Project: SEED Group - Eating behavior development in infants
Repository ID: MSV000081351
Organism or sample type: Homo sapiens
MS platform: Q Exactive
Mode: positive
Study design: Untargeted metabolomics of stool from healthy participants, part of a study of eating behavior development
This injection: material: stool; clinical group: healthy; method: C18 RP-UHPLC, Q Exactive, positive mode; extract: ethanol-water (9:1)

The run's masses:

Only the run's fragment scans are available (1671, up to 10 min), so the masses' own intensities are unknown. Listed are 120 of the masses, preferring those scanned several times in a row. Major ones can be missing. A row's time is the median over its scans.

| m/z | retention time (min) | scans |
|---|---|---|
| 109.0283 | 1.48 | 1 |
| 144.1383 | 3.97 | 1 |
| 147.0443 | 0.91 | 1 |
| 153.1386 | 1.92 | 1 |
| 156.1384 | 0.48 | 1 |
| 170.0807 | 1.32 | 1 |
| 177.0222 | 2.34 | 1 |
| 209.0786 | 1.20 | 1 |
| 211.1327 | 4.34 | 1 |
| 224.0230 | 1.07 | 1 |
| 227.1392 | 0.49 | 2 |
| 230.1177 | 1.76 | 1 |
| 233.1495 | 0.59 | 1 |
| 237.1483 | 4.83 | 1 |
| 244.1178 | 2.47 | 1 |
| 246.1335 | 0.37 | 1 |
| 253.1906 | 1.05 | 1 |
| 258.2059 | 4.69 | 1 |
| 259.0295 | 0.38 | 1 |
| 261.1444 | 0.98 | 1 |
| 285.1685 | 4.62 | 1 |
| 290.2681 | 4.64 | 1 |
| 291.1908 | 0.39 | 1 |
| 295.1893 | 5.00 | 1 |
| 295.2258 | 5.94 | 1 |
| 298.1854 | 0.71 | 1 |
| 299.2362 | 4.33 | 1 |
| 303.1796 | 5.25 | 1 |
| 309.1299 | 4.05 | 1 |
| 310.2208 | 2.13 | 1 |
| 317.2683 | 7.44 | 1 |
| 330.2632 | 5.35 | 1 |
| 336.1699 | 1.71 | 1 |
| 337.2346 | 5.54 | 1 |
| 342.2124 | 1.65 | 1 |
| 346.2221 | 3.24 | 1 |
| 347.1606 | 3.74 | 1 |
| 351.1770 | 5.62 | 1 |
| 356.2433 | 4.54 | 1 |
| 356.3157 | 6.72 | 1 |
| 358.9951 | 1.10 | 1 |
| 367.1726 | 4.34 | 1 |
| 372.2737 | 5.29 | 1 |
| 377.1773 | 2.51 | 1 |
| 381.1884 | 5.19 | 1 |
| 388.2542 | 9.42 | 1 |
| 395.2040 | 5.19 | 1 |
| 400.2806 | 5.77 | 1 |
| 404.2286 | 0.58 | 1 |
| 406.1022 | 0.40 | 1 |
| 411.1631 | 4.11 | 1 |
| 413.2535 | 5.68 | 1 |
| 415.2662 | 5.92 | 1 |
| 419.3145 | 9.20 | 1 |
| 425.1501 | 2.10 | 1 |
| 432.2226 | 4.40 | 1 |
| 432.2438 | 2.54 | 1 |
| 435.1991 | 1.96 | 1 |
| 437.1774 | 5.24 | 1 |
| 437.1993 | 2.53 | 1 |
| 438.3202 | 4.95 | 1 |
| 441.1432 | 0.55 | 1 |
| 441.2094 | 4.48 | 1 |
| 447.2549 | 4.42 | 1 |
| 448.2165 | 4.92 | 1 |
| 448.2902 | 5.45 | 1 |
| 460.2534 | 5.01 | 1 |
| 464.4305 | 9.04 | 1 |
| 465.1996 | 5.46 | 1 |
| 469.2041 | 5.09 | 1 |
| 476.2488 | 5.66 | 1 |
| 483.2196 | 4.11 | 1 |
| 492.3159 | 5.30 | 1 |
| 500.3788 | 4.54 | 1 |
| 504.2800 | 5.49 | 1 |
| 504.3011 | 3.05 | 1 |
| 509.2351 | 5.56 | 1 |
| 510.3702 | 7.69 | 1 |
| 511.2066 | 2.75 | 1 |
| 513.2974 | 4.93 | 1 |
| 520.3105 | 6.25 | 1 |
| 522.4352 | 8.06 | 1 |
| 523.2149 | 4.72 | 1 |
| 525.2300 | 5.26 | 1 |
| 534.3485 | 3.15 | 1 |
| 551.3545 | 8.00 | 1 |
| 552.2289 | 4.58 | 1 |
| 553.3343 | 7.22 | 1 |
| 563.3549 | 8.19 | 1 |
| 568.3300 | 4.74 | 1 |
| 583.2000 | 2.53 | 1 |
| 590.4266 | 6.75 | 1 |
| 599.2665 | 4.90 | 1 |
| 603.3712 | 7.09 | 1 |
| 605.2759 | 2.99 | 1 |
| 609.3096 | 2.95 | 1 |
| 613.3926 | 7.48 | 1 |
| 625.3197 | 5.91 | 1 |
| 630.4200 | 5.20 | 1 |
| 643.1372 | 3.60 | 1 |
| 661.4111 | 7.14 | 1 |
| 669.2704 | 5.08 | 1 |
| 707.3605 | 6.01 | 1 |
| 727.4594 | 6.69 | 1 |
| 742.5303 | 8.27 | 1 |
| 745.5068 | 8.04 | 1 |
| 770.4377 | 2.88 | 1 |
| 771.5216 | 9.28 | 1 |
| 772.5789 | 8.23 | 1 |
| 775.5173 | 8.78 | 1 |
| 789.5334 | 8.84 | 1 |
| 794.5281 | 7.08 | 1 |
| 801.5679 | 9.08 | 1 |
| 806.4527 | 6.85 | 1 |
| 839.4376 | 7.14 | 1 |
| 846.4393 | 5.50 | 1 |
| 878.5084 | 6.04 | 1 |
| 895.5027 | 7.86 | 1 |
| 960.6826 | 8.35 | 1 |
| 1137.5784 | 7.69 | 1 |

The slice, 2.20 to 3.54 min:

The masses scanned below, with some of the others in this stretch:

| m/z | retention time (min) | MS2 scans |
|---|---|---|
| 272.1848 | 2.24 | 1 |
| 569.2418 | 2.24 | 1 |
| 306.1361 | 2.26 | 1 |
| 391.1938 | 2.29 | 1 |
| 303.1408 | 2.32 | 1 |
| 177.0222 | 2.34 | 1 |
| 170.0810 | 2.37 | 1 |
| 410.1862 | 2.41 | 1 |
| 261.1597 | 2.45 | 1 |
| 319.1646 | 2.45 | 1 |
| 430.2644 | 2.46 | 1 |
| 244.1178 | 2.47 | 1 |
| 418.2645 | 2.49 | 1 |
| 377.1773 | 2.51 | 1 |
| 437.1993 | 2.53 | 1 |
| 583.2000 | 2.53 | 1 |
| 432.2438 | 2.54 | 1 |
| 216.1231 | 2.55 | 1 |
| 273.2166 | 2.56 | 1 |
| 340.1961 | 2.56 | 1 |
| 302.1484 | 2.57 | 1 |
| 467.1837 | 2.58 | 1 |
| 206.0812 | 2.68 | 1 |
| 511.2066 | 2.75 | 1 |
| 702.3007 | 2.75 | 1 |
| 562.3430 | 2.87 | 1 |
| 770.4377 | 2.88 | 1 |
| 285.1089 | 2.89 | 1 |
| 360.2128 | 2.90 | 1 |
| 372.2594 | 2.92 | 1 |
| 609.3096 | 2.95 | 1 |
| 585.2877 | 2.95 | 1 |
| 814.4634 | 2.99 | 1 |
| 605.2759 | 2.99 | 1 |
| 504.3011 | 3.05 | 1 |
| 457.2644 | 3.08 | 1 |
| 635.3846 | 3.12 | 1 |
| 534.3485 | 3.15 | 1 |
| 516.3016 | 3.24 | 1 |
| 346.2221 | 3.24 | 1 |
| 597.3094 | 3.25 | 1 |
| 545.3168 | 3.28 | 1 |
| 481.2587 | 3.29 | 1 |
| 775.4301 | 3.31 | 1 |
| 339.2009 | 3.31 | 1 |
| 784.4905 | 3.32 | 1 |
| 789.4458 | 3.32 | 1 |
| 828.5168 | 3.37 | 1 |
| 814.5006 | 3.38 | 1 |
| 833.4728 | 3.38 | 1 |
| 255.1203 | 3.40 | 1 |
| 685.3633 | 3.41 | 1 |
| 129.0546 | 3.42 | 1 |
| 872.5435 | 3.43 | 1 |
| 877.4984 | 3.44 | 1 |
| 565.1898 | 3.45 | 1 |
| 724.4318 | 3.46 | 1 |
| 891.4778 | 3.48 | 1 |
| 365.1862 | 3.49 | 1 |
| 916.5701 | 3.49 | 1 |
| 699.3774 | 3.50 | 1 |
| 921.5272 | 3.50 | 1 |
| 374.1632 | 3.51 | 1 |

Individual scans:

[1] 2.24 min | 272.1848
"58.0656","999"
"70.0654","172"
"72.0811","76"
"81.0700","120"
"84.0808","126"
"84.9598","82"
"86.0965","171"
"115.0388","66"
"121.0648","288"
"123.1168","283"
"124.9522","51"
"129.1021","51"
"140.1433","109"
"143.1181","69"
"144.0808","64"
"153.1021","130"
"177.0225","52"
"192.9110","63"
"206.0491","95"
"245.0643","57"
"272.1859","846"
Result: Best ion formula, uncertain: C14H26NO4+. This scan alone may not settle the call. Estimated probability 0.69.
Possible structures for C14H25NO4 [M+H]+ (probability): 29% CC1(C)CC(OC(=O)CCCC(=O)O)CC(C)(C)N1; 5% COC(=O)CCC(=O)OC1CC(C)(C)NC(C)(C)C1; 66% none of these
Fragment ions: m/z 272.1859 C14H26NO4+ precursor; m/z 144.0808 C10H10N+; m/z 140.1433 C9H18N+; m/z 123.1168 C9H15+; m/z 121.0648 C8H9O+; m/z 115.0388 C5H7O3+; m/z 86.0965 C5H12N+; m/z 84.0808 C5H10N+; m/z 81.0700 C6H9+; m/z 72.0811 C4H10N+; m/z 70.0654 C4H8N+; m/z 58.0656 C3H8N+

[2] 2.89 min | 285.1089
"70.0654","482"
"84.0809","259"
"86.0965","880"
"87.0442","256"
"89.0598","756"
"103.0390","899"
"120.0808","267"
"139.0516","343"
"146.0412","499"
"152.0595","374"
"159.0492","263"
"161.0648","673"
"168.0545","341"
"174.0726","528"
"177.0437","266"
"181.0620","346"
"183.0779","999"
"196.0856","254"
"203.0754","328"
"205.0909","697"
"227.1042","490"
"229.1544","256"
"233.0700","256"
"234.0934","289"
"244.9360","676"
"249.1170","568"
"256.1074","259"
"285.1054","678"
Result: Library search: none. No formula scored well. Neutral losses: C6H10O4 to 139.0516. Small ions: 120.0808 C8H10N+, 103.0390 C4H7O3+, 89.0598 C4H9O2+, 87.0442 C4H7O2+, 86.0965 C5H12N+, 84.0809 C5H10N+, 70.0654 C4H8N+. Often a marker: 120.0808 (phenylalanine immonium), 89.0598 (polyethylene glycol unit), 86.0965 (leucine or isoleucine immonium); isomers are possible.

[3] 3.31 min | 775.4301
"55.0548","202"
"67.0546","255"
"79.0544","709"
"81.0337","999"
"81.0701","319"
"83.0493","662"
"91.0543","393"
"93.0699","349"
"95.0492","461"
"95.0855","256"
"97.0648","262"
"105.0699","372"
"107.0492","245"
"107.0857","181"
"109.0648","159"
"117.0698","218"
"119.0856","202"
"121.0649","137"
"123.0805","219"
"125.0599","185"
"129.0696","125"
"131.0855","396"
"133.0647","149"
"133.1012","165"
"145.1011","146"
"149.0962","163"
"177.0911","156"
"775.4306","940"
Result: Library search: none. No formula scored well. Small ions: 149.0962 C10H13O+, 145.1011 C11H13+, 131.0855 C10H11+, 129.0696 C10H9+, 125.0599 C7H9O2+, 123.0805 C8H11O+, 121.0649 C8H9O+, 119.0856 C9H11+, 117.0698 C9H9+, 109.0648 C7H9O+, 107.0857 C8H11+, 107.0492 C7H7O+, 105.0699 C8H9+, 97.0648 C6H9O+, 95.0855 C7H11+, 95.0492 C6H7O+, 93.0699 C7H9+, 91.0543 C7H7+, 83.0493 C5H7O+, 81.0701 C6H9+, 81.0337 C5H5O+, 79.0544 C6H7+, 67.0546 C5H7+, 55.0548 C4H7+. Often a marker: 91.0543 (benzyl or tropylium); isomers are possible.

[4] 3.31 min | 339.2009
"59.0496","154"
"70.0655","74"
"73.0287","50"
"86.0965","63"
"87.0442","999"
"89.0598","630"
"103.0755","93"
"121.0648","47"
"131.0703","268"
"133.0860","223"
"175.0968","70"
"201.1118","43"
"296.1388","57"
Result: C15H31O8+; most likely C15H30O8 as [M+H]+. No structure assigned. Estimated probability 0.90.
Possible structures for C15H30O8 [M+H]+ (probability): 32% COCCOCCOCCOCCOCCOCCC(=O)OC; 68% none of these
Fragment ions: m/z 175.0968 C8H15O4+; m/z 131.0703 C6H11O3+; m/z 121.0648 C8H9O+; m/z 103.0755 C5H11O2+; m/z 89.0598 C4H9O2+; m/z 87.0442 C4H7O2+; m/z 73.0287 C3H5O2+; m/z 59.0496 C3H7O+

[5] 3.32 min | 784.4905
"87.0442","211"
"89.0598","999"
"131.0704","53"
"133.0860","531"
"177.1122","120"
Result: [M+NH4]+ of C34H70O18, probably HO-PEG17-OH, OCCOCCOCCOCCOCCOCCOCCOCCOCCOCCOCCOCCOCCOCCOCCOCCOCCO. Estimated probability 0.87. Class: Organooxygen compounds.
Possible structures for C34H70O18 [M+NH4]+ (probability): 87% HO-PEG17-OH, OCCOCCOCCOCCOCCOCCOCCOCCOCCOCCOCCOCCOCCOCCOCCOCCOCCO; 13% none of these
Fragment ions: m/z 177.1122 C8H17O4+; m/z 131.0704 C6H11O3+; m/z 89.0598 C4H9O2+; m/z 87.0442 C4H7O2+

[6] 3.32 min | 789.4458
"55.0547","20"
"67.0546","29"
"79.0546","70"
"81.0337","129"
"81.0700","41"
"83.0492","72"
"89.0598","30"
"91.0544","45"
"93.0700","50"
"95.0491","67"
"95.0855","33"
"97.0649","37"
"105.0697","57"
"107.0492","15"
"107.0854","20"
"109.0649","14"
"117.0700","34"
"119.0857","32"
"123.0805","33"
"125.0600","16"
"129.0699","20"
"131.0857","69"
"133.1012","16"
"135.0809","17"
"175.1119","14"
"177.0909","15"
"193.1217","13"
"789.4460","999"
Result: Elutes with scan 5, and the two masses fit one molecule, C34H70O18, as [M+NH4]+ there and [M+Na]+ here. [M+Na]+ of C34H70O18, probably HO-PEG17-OH, OCCOCCOCCOCCOCCOCCOCCOCCOCCOCCOCCOCCOCCOCCOCCOCCOCCO. Estimated probability 0.74. Class: Organooxygen compounds. This ion alone may not settle the call.
Fragment ions: m/z 789.4460 C34H70NaO18+ precursor; m/z 193.1217 C12H17O2+; m/z 177.0909 C11H13O2+; m/z 175.1119 C12H15O+; m/z 135.0809 C9H11O+; m/z 131.0857 C10H11+; m/z 129.0699 C10H9+; m/z 125.0600 C7H9O2+; m/z 123.0805 C8H11O+; m/z 119.0857 C9H11+; m/z 117.0700 C9H9+; m/z 109.0649 C7H9O+; m/z 107.0854 C8H11+; m/z 107.0492 C7H7O+; m/z 105.0697 C8H9+; m/z 97.0649 C6H9O+; m/z 95.0855 C7H11+; m/z 95.0491 C6H7O+; m/z 93.0700 C7H9+; m/z 91.0544 C7H7+; m/z 89.0598 C4H9O2+; m/z 83.0492 C5H7O+; m/z 81.0700 C6H9+; m/z 81.0337 C5H5O+; m/z 79.0546 C6H7+; m/z 67.0546 C5H7+; m/z 55.0547 C4H7+

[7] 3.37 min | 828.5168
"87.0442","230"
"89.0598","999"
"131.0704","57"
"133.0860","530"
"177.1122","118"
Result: [M+NH4]+ of C36H74O19, probably OCCOCCOCCOCCOCCOCCOCCOCCOCCOCCOCCOCCOCCOCCOCCOCCOCCOCCO. Estimated probability 0.70. Class: Organooxygen compounds.
Possible structures for C36H74O19 [M+NH4]+ (probability): 70% OCCOCCOCCOCCOCCOCCOCCOCCOCCOCCOCCOCCOCCOCCOCCOCCOCCOCCO; 30% none of these
Fragment ions: m/z 177.1122 C8H17O4+; m/z 131.0704 C6H11O3+; m/z 89.0598 C4H9O2+; m/z 87.0442 C4H7O2+

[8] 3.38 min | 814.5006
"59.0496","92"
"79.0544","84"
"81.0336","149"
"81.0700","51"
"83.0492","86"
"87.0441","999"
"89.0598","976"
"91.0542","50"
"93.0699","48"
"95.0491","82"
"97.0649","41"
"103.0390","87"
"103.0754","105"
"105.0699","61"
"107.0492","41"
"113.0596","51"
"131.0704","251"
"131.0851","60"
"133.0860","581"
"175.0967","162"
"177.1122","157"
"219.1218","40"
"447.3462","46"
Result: C35H76NO19+; most likely C35H72O19 as [M+NH4]+. No structure assigned. This scan alone may not settle the call. Estimated probability 0.84.
Possible structures for C35H72O19 [M+NH4]+ (probability): 6% OCCOCCOCCOCCOCCOCCOCCOCCOCCOCCOCCOCCOCCOCCOCCOCCOCC(O)CO (in silico); 4% OCCOCCOCCOCCOCC(COCCOCCOCCO)(COCCOCCOCCOCCO)COCCOCCOCCOCCO; 90% none of these
Fragment ions: m/z 447.3462 C28H47O4+; m/z 219.1218 C10H19O5+; m/z 177.1122 C8H17O4+; m/z 175.0967 C8H15O4+; m/z 131.0851 C10H11+; m/z 131.0704 C6H11O3+; m/z 113.0596 C6H9O2+; m/z 107.0492 C7H7O+; m/z 105.0699 C8H9+; m/z 103.0754 C5H11O2+; m/z 103.0390 C4H7O3+; m/z 97.0649 C6H9O+; m/z 95.0491 C6H7O+; m/z 93.0699 C7H9+; m/z 91.0542 C7H7+; m/z 89.0598 C4H9O2+; m/z 87.0441 C4H7O2+; m/z 83.0492 C5H7O+; m/z 81.0700 C6H9+; m/z 81.0336 C5H5O+; m/z 79.0544 C6H7+; m/z 59.0496 C3H7O+

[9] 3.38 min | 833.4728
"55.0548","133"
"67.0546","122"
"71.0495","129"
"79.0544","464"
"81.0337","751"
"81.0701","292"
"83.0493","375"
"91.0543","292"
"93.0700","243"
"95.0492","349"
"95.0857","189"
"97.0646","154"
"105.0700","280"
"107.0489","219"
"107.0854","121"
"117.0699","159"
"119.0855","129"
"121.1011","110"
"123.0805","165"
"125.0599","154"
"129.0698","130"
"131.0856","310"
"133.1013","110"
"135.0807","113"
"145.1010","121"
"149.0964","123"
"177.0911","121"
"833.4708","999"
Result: Appears at about the same time as scan 7, and the two masses fit one molecule, C36H74O19, as [M+NH4]+ there and [M+Na]+ here. Tentatively OCCOCCOCCOCCOCCOCCOCCOCCOCCOCCOCCOCCOCCOCCOCCOCCOCCOCCO (C36H74O19, [M+Na]+). Estimated probability 0.61. Class: Organooxygen compounds. This ion alone may not settle the call.
Fragment ions: m/z 833.4708 C36H74NaO19+ precursor; m/z 177.0911 C11H13O2+; m/z 149.0964 C10H13O+; m/z 145.1010 C11H13+; m/z 135.0807 C9H11O+; m/z 131.0856 C10H11+; m/z 129.0698 C10H9+; m/z 125.0599 C7H9O2+; m/z 123.0805 C8H11O+; m/z 121.1011 C9H13+; m/z 119.0855 C9H11+; m/z 117.0699 C9H9+; m/z 107.0854 C8H11+; m/z 107.0489 C7H7O+; m/z 105.0700 C8H9+; m/z 97.0646 C6H9O+; m/z 95.0857 C7H11+; m/z 95.0492 C6H7O+; m/z 93.0700 C7H9+; m/z 91.0543 C7H7+; m/z 83.0493 C5H7O+; m/z 81.0701 C6H9+; m/z 81.0337 C5H5O+; m/z 79.0544 C6H7+; m/z 71.0495 C4H7O+; m/z 67.0546 C5H7+; m/z 55.0548 C4H7+

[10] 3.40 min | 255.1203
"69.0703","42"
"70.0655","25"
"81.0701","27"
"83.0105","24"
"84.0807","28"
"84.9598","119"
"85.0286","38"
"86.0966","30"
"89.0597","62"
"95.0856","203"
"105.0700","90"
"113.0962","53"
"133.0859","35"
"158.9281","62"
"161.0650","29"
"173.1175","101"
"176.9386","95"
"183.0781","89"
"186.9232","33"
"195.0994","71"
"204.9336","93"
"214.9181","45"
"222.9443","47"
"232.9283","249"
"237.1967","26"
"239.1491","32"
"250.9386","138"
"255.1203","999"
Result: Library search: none. No formula scored well. Neutral losses: C2H4O2 to 195.0994. Small ions: 173.1175 C9H17O3+, 113.0962 C7H13O+, 105.0700 C8H9+, 95.0856 C7H11+, 89.0597 C4H9O2+, 86.0966 C5H12N+, 85.0286 C4H5O2+, 84.0807 C5H10N+, 81.0701 C6H9+, 70.0655 C4H8N+, 69.0703 C5H9+. Often a marker: 89.0597 (polyethylene glycol unit); isomers are possible.

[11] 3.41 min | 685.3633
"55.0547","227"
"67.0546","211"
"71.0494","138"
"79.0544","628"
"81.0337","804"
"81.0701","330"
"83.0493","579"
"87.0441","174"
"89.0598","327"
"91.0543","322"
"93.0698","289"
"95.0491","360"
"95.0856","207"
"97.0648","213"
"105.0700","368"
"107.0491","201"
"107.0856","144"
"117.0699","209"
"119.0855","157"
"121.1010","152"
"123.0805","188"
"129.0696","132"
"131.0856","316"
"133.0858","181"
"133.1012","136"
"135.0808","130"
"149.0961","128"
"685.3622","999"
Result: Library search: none. No formula scored well. Small ions: 149.0961 C10H13O+, 135.0808 C9H11O+, 131.0856 C10H11+, 129.0696 C10H9+, 123.0805 C8H11O+, 121.1010 C9H13+, 119.0855 C9H11+, 117.0699 C9H9+, 107.0856 C8H11+, 107.0491 C7H7O+, 105.0700 C8H9+, 97.0648 C6H9O+, 95.0856 C7H11+, 95.0491 C6H7O+, 93.0698 C7H9+, 91.0543 C7H7+, 89.0598 C4H9O2+, 87.0441 C4H7O2+, 83.0493 C5H7O+, 81.0701 C6H9+, 81.0337 C5H5O+, 79.0544 C6H7+, 71.0494 C4H7O+, 67.0546 C5H7+, 55.0547 C4H7+. Often a marker: 91.0543 (benzyl or tropylium), 89.0598 (polyethylene glycol unit); isomers are possible.

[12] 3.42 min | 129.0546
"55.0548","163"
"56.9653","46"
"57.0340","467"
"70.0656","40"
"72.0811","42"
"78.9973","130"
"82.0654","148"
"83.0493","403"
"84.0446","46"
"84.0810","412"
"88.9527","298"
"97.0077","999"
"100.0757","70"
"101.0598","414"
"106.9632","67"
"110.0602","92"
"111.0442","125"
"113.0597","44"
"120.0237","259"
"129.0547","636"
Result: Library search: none. No formula scored well. Neutral losses: H2O to 111.0442, CO to 101.0598, CH2O2 to 83.0493, C2H2O3 to 55.0548. Small ions: 111.0442 C6H7O2+, 101.0598 C5H9O2+, 83.0493 C5H7O+, 57.0340 C3H5O+, 55.0548 C4H7+.

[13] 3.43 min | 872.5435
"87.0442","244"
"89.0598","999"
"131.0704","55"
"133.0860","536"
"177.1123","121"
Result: [M+NH4]+ of C38H78O20, probably OCCOCCOCCOCCOCCOCCOCCOCCOCCOCCOCCOCCOCCOCCOCCOCCOCCOCCOCCO. Estimated probability 0.73. Class: Organooxygen compounds.
Possible structures for C38H78O20 [M+NH4]+ (probability): 73% OCCOCCOCCOCCOCCOCCOCCOCCOCCOCCOCCOCCOCCOCCOCCOCCOCCOCCOCCO; 27% none of these
Fragment ions: m/z 177.1123 C8H17O4+; m/z 131.0704 C6H11O3+; m/z 89.0598 C4H9O2+; m/z 87.0442 C4H7O2+

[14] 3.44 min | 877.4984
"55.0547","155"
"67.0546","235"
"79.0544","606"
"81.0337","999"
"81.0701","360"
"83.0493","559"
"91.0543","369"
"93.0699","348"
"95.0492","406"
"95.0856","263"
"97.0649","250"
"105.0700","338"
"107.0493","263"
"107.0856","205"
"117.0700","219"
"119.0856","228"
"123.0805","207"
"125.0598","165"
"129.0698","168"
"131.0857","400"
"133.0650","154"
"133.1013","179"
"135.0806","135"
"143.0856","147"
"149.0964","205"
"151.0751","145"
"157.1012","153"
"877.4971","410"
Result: Elutes with scan 13, and the two masses fit one molecule, C38H78O20, as [M+NH4]+ there and [M+Na]+ here. Going by this scan only: C40H77O20+; most likely C20H38O10 as [2M+H]+. No structure assigned. This ion alone may not settle the call. Estimated probability 0.75.
Fragment ions: m/z 877.4971 C40H77O20+ precursor; m/z 157.1012 C12H13+; m/z 151.0751 C9H11O2+; m/z 149.0964 C10H13O+; m/z 143.0856 C11H11+; m/z 135.0806 C9H11O+; m/z 133.0650 C9H9O+; m/z 131.0857 C10H11+; m/z 129.0698 C10H9+; m/z 125.0598 C7H9O2+; m/z 123.0805 C8H11O+; m/z 119.0856 C9H11+; m/z 117.0700 C9H9+; m/z 107.0856 C8H11+; m/z 107.0493 C7H7O+; m/z 105.0700 C8H9+; m/z 97.0649 C6H9O+; m/z 95.0856 C7H11+; m/z 95.0492 C6H7O+; m/z 93.0699 C7H9+; m/z 91.0543 C7H7+; m/z 83.0493 C5H7O+; m/z 81.0701 C6H9+; m/z 81.0337 C5H5O+; m/z 79.0544 C6H7+; m/z 67.0546 C5H7+; m/z 55.0547 C4H7+

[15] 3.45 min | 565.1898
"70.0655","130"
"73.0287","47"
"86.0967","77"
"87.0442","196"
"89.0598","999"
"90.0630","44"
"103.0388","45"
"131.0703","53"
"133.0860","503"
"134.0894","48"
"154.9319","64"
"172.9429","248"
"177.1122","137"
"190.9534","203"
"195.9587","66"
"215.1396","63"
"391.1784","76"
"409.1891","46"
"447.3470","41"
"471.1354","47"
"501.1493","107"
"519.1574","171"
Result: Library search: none. No formula scored well. Small ions: 131.0703 C6H11O3+, 89.0598 C4H9O2+, 87.0442 C4H7O2+, 86.0967 C5H12N+, 70.0655 C4H8N+. Often a marker: 89.0598 (polyethylene glycol unit); isomers are possible.

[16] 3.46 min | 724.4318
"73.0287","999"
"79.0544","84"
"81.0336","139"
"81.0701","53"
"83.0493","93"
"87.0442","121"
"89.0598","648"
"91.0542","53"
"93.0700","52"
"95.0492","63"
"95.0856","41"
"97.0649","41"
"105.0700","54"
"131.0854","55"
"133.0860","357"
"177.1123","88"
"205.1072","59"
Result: C31H66NO17+; most likely C31H62O17 as [M+NH4]+. No structure assigned. This scan alone may not settle the call. Estimated probability 0.77.
Possible structures for C31H62O17 [M+NH4]+ (probability): 11% O=C(O)CCOCCOCCOCCOCCOCCOCCOCCOCCOCCOCCOCCOCCOCCOCCO; 7% O=COCCOCCOCCOCCOCCOCCOCCOCCOCCOCCOCCOCCOCCOCCOCCO (in silico); 6% COC(=O)COCCOCCOCCOCCOCCOCCOCCOCCOCCOCCOCCOCCOCCOCCO; 76% none of these
Fragment ions: m/z 205.1072 C9H17O5+; m/z 177.1123 C8H17O4+; m/z 131.0854 C10H11+; m/z 105.0700 C8H9+; m/z 97.0649 C6H9O+; m/z 95.0856 C7H11+; m/z 95.0492 C6H7O+; m/z 93.0700 C7H9+; m/z 91.0542 C7H7+; m/z 89.0598 C4H9O2+; m/z 87.0442 C4H7O2+; m/z 83.0493 C5H7O+; m/z 81.0701 C6H9+; m/z 81.0336 C5H5O+; m/z 79.0544 C6H7+; m/z 73.0287 C3H5O2+

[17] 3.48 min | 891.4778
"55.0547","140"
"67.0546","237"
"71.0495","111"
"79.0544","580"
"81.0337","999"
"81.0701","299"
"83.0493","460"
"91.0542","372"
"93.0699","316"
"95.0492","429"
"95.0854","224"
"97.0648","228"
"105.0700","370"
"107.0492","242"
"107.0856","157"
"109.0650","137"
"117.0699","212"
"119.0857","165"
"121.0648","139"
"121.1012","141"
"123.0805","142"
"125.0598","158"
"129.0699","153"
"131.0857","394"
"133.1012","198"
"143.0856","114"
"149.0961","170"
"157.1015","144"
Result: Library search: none. No formula scored well. Small ions: 157.1015 C12H13+, 149.0961 C10H13O+, 143.0856 C11H11+, 131.0857 C10H11+, 129.0699 C10H9+, 125.0598 C7H9O2+, 123.0805 C8H11O+, 121.1012 C9H13+, 121.0648 C8H9O+, 119.0857 C9H11+, 117.0699 C9H9+, 109.0650 C7H9O+, 107.0856 C8H11+, 107.0492 C7H7O+, 105.0700 C8H9+, 97.0648 C6H9O+, 95.0854 C7H11+, 95.0492 C6H7O+, 93.0699 C7H9+, 91.0542 C7H7+, 83.0493 C5H7O+, 81.0701 C6H9+, 81.0337 C5H5O+, 79.0544 C6H7+, 71.0495 C4H7O+, 67.0546 C5H7+, 55.0547 C4H7+. Often a marker: 91.0542 (benzyl or tropylium); isomers are possible.

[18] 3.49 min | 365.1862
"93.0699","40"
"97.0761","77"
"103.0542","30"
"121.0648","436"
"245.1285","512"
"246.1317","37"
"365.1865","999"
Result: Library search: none. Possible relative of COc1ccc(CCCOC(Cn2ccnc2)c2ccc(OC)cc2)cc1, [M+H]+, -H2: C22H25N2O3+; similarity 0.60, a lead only. Tentative formulas, best first: C22H25N2O3+ 0.69. Top candidate: [M+H]+ of C22H24N2O3. Assuming C22H25N2O3+: peaks explained: 245.1285 C14H17N2O2+, 121.0648 C8H9O+, 103.0542 C8H7+, 97.0761 C5H9N2+, 93.0699 C7H9+.

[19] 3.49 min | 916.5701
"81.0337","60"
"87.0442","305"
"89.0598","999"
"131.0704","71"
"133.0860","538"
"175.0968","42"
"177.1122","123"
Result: [M+NH4]+ of C40H82O21, probably OCCOCCOCCOCCOCCOCCOCCOCCOCCOCCOCCOCCOCCOCCOCCOCCOCCOCCOCCOCCO. This scan alone may not settle the call. Estimated probability 0.70.
Possible structures for C40H82O21 [M+NH4]+ (probability): 70% OCCOCCOCCOCCOCCOCCOCCOCCOCCOCCOCCOCCOCCOCCOCCOCCOCCOCCOCCOCCO; 30% none of these
Fragment ions: m/z 177.1122 C8H17O4+; m/z 175.0968 C8H15O4+; m/z 131.0704 C6H11O3+; m/z 89.0598 C4H9O2+; m/z 87.0442 C4H7O2+; m/z 81.0337 C5H5O+

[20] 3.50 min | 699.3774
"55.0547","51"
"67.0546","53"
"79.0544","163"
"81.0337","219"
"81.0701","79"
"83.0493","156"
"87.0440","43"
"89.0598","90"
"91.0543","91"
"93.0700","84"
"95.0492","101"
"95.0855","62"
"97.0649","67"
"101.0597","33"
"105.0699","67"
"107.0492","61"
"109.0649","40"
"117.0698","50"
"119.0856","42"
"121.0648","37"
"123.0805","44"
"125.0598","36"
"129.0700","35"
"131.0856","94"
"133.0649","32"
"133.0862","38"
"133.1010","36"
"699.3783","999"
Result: C30H60NaO16+; most likely C30H60O16 as [M+Na]+. No structure assigned. This ion alone may not settle the call. Estimated probability 0.80.
Fragment ions: m/z 699.3783 C30H60NaO16+ precursor; m/z 133.0649 C9H9O+; m/z 131.0856 C10H11+; m/z 129.0700 C10H9+; m/z 125.0598 C7H9O2+; m/z 123.0805 C8H11O+; m/z 121.0648 C8H9O+; m/z 119.0856 C9H11+; m/z 117.0698 C9H9+; m/z 109.0649 C7H9O+; m/z 107.0492 C7H7O+; m/z 105.0699 C8H9+; m/z 101.0597 C5H9O2+; m/z 97.0649 C6H9O+; m/z 95.0855 C7H11+; m/z 95.0492 C6H7O+; m/z 93.0700 C7H9+; m/z 91.0543 C7H7+; m/z 89.0598 C4H9O2+; m/z 87.0440 C4H7O2+; m/z 83.0493 C5H7O+; m/z 81.0701 C6H9+; m/z 81.0337 C5H5O+; m/z 79.0544 C6H7+; m/z 67.0546 C5H7+; m/z 55.0547 C4H7+

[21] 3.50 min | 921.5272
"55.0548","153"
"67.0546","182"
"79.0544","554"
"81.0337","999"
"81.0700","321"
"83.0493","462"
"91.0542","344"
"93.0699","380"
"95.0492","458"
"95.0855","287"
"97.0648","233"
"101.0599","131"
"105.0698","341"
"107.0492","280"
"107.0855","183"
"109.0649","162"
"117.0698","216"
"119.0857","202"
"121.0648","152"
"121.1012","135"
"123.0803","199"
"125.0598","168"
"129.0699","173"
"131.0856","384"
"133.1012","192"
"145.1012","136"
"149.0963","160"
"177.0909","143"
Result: Comes out with scan 19, and the two masses fit one molecule, C40H82O21, as [M+NH4]+ there and [M+Na]+ here. Tentatively OCCOCCOCCOCCOCCOCCOCCOCCOCCOCCOCCOCCOCCOCCOCCOCCOCCOCCOCCOCCO (C40H82O21, [M+Na]+). This scan alone may not settle the call. Estimated probability 0.60.
Possible structures for C40H82O21 [M+Na]+ (probability): 60% OCCOCCOCCOCCOCCOCCOCCOCCOCCOCCOCCOCCOCCOCCOCCOCCOCCOCCOCCOCCO; 40% none of these
Fragment ions: m/z 177.0909 C11H13O2+; m/z 149.0963 C10H13O+; m/z 145.1012 C11H13+; m/z 131.0856 C10H11+; m/z 129.0699 C10H9+; m/z 125.0598 C7H9O2+; m/z 123.0803 C8H11O+; m/z 121.1012 C9H13+; m/z 121.0648 C8H9O+; m/z 119.0857 C9H11+; m/z 117.0698 C9H9+; m/z 109.0649 C7H9O+; m/z 107.0855 C8H11+; m/z 107.0492 C7H7O+; m/z 105.0698 C8H9+; m/z 101.0599 C5H9O2+; m/z 97.0648 C6H9O+; m/z 95.0855 C7H11+; m/z 95.0492 C6H7O+; m/z 93.0699 C7H9+; m/z 91.0542 C7H7+; m/z 83.0493 C5H7O+; m/z 81.0700 C6H9+; m/z 81.0337 C5H5O+; m/z 79.0544 C6H7+; m/z 67.0546 C5H7+; m/z 55.0548 C4H7+

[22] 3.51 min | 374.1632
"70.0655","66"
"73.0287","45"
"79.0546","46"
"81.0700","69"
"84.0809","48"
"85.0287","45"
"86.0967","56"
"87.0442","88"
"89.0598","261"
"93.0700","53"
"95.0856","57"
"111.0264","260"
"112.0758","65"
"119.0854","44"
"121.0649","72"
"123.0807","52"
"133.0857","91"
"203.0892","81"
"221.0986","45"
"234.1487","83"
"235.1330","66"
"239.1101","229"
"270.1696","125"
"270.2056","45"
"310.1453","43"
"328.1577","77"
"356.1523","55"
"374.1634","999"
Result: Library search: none. Tentative formulas, best first: C17H28NO6S+ 0.87. Assuming C17H28NO6S+: fragments: 356.1523 C17H26NO5S+, 328.1577 C16H26NO4S+, 270.2056 C15H28NO3+, 270.1696 C14H24NO4+, 239.1101 C13H19O2S+, 235.1330 C14H19O3+, 234.1487 C14H20NO2+, 221.0986 C13H17OS+, 203.0892 C13H15S+, 123.0807 C8H11O+, 121.0649 C8H9O+, 119.0854 C9H11+, 112.0758 C6H10NO+, 111.0264 C6H7S+, 95.0856 C7H11+, 93.0700 C7H9+, 89.0598 C4H9O2+, 87.0442 C4H7O2+, 86.0967 C5H12N+, 85.0287 C4H5O2+, 84.0809 C5H10N+, 81.0700 C6H9+, 79.0546 C6H7+, 73.0287 C3H5O2+, 70.0655 C4H8N+. Neutral losses: H2O to 356.1523, CH2O2 to 328.1577.

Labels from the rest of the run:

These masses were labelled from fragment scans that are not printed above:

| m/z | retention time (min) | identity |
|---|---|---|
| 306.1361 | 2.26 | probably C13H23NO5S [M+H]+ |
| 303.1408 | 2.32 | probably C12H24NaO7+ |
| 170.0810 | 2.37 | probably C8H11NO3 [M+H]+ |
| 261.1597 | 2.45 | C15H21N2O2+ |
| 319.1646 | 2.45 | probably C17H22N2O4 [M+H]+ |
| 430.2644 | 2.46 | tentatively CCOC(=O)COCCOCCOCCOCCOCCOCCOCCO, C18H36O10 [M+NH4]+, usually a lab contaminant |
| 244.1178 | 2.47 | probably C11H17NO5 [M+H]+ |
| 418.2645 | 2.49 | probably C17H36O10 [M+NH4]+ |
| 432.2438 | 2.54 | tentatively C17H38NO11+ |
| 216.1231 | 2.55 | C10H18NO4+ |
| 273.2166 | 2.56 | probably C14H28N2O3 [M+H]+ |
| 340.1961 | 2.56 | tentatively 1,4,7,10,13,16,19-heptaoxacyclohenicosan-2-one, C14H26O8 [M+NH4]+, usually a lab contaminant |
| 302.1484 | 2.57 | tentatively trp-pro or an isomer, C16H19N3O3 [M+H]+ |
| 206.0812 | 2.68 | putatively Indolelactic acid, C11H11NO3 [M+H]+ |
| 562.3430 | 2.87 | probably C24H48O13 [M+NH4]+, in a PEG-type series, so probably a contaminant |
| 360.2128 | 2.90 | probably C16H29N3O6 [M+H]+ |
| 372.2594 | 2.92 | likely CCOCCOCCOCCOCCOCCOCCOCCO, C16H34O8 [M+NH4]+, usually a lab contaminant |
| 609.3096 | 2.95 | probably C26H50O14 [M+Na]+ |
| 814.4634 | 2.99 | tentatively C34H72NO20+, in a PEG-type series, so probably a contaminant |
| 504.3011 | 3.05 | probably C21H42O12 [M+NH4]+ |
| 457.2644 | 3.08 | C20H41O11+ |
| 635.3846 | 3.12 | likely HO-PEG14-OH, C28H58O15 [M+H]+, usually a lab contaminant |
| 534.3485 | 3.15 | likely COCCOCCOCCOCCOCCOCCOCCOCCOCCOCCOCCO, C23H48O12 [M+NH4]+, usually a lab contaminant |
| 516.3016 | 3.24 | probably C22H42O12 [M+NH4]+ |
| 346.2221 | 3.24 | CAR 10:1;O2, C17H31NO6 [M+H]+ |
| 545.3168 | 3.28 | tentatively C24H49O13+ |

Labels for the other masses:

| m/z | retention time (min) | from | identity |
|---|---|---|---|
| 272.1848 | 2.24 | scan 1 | tentatively C14H26NO4+ |
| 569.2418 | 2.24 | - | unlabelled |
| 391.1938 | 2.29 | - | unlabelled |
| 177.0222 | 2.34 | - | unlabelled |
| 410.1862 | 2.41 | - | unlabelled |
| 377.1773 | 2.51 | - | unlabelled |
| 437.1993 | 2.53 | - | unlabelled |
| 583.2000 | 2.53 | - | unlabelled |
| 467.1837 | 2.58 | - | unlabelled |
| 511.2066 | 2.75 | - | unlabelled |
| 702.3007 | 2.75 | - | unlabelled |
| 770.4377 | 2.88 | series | likely a PEG-type polymer or detergent, in a series 44.026 Da apart in neutral mass |
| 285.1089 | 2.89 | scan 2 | unlabelled |
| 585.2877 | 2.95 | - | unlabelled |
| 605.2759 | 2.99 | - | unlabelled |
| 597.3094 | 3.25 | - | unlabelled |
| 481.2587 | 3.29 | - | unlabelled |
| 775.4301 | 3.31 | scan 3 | unlabelled |
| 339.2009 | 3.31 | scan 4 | probably C15H30O8 [M+H]+ |
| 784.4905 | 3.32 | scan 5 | likely HO-PEG17-OH, C34H70O18 [M+NH4]+, usually a lab contaminant |
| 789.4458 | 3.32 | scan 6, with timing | probably [M+Na]+ of the molecule that gives 784.4905 (likely HO-PEG17-OH), usually a lab contaminant |
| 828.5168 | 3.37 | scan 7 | likely OCCOCCOCCOCCOCCOCCOCCOCCOCCOCCOCCOCCOCCOCCOCCOCCOCCOCCO, C36H74O19 [M+NH4]+, usually a lab contaminant |
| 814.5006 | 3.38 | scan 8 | probably C35H72O19 [M+NH4]+ |
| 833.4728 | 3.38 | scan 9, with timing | probably [M+Na]+ of the molecule that gives 828.5168 (C36H74O19), usually a lab contaminant |
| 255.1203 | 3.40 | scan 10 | unlabelled |
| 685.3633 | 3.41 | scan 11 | unlabelled |
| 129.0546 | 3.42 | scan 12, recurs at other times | unlabelled (perhaps background, or a peak's tail) |
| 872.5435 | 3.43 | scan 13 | likely OCCOCCOCCOCCOCCOCCOCCOCCOCCOCCOCCOCCOCCOCCOCCOCCOCCOCCOCCO, C38H78O20 [M+NH4]+, usually a lab contaminant |
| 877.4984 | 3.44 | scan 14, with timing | probably C20H38O10 [2M+H]+, though it may just be [M+Na]+ of the molecule that gives 872.5435 (C38H78O20), usually a lab contaminant |
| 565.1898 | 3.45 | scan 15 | unlabelled |
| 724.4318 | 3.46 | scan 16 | probably C31H62O17 [M+NH4]+ |
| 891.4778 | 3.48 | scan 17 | unlabelled |
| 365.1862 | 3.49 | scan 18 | unlabelled |
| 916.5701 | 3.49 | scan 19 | likely OCCOCCOCCOCCOCCOCCOCCOCCOCCOCCOCCOCCOCCOCCOCCOCCOCCOCCOCCOCCO, C40H82O21 [M+NH4]+, usually a lab contaminant |
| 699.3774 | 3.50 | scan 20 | probably C30H60O16 [M+Na]+ |
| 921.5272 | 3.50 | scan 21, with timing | probably [M+Na]+ of the molecule that gives 916.5701 (C40H82O21), usually a lab contaminant |
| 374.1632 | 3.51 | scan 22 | unlabelled |

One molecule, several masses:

- At 3.32 min, 2 masses probably come from one molecule, likely HO-PEG17-OH (C34H70O18), usually a lab contaminant: 784.4905 [M+NH4]+ and 789.4458 [M+Na]+.
- At 3.37 min, 2 masses probably come from one molecule, likely OCCOCCOCCOCCOCCOCCOCCOCCOCCOCCOCCOCCOCCOCCOCCOCCOCCOCCO (C36H74O19), usually a lab contaminant: 828.5168 [M+NH4]+ and 833.4728 [M+Na]+.
- At 3.49 min, 2 masses probably come from one molecule, likely OCCOCCOCCOCCOCCOCCOCCOCCOCCOCCOCCOCCOCCOCCOCCOCCOCCOCCOCCOCCO (C40H82O21), usually a lab contaminant: 916.5701 [M+NH4]+ and 921.5272 [M+Na]+.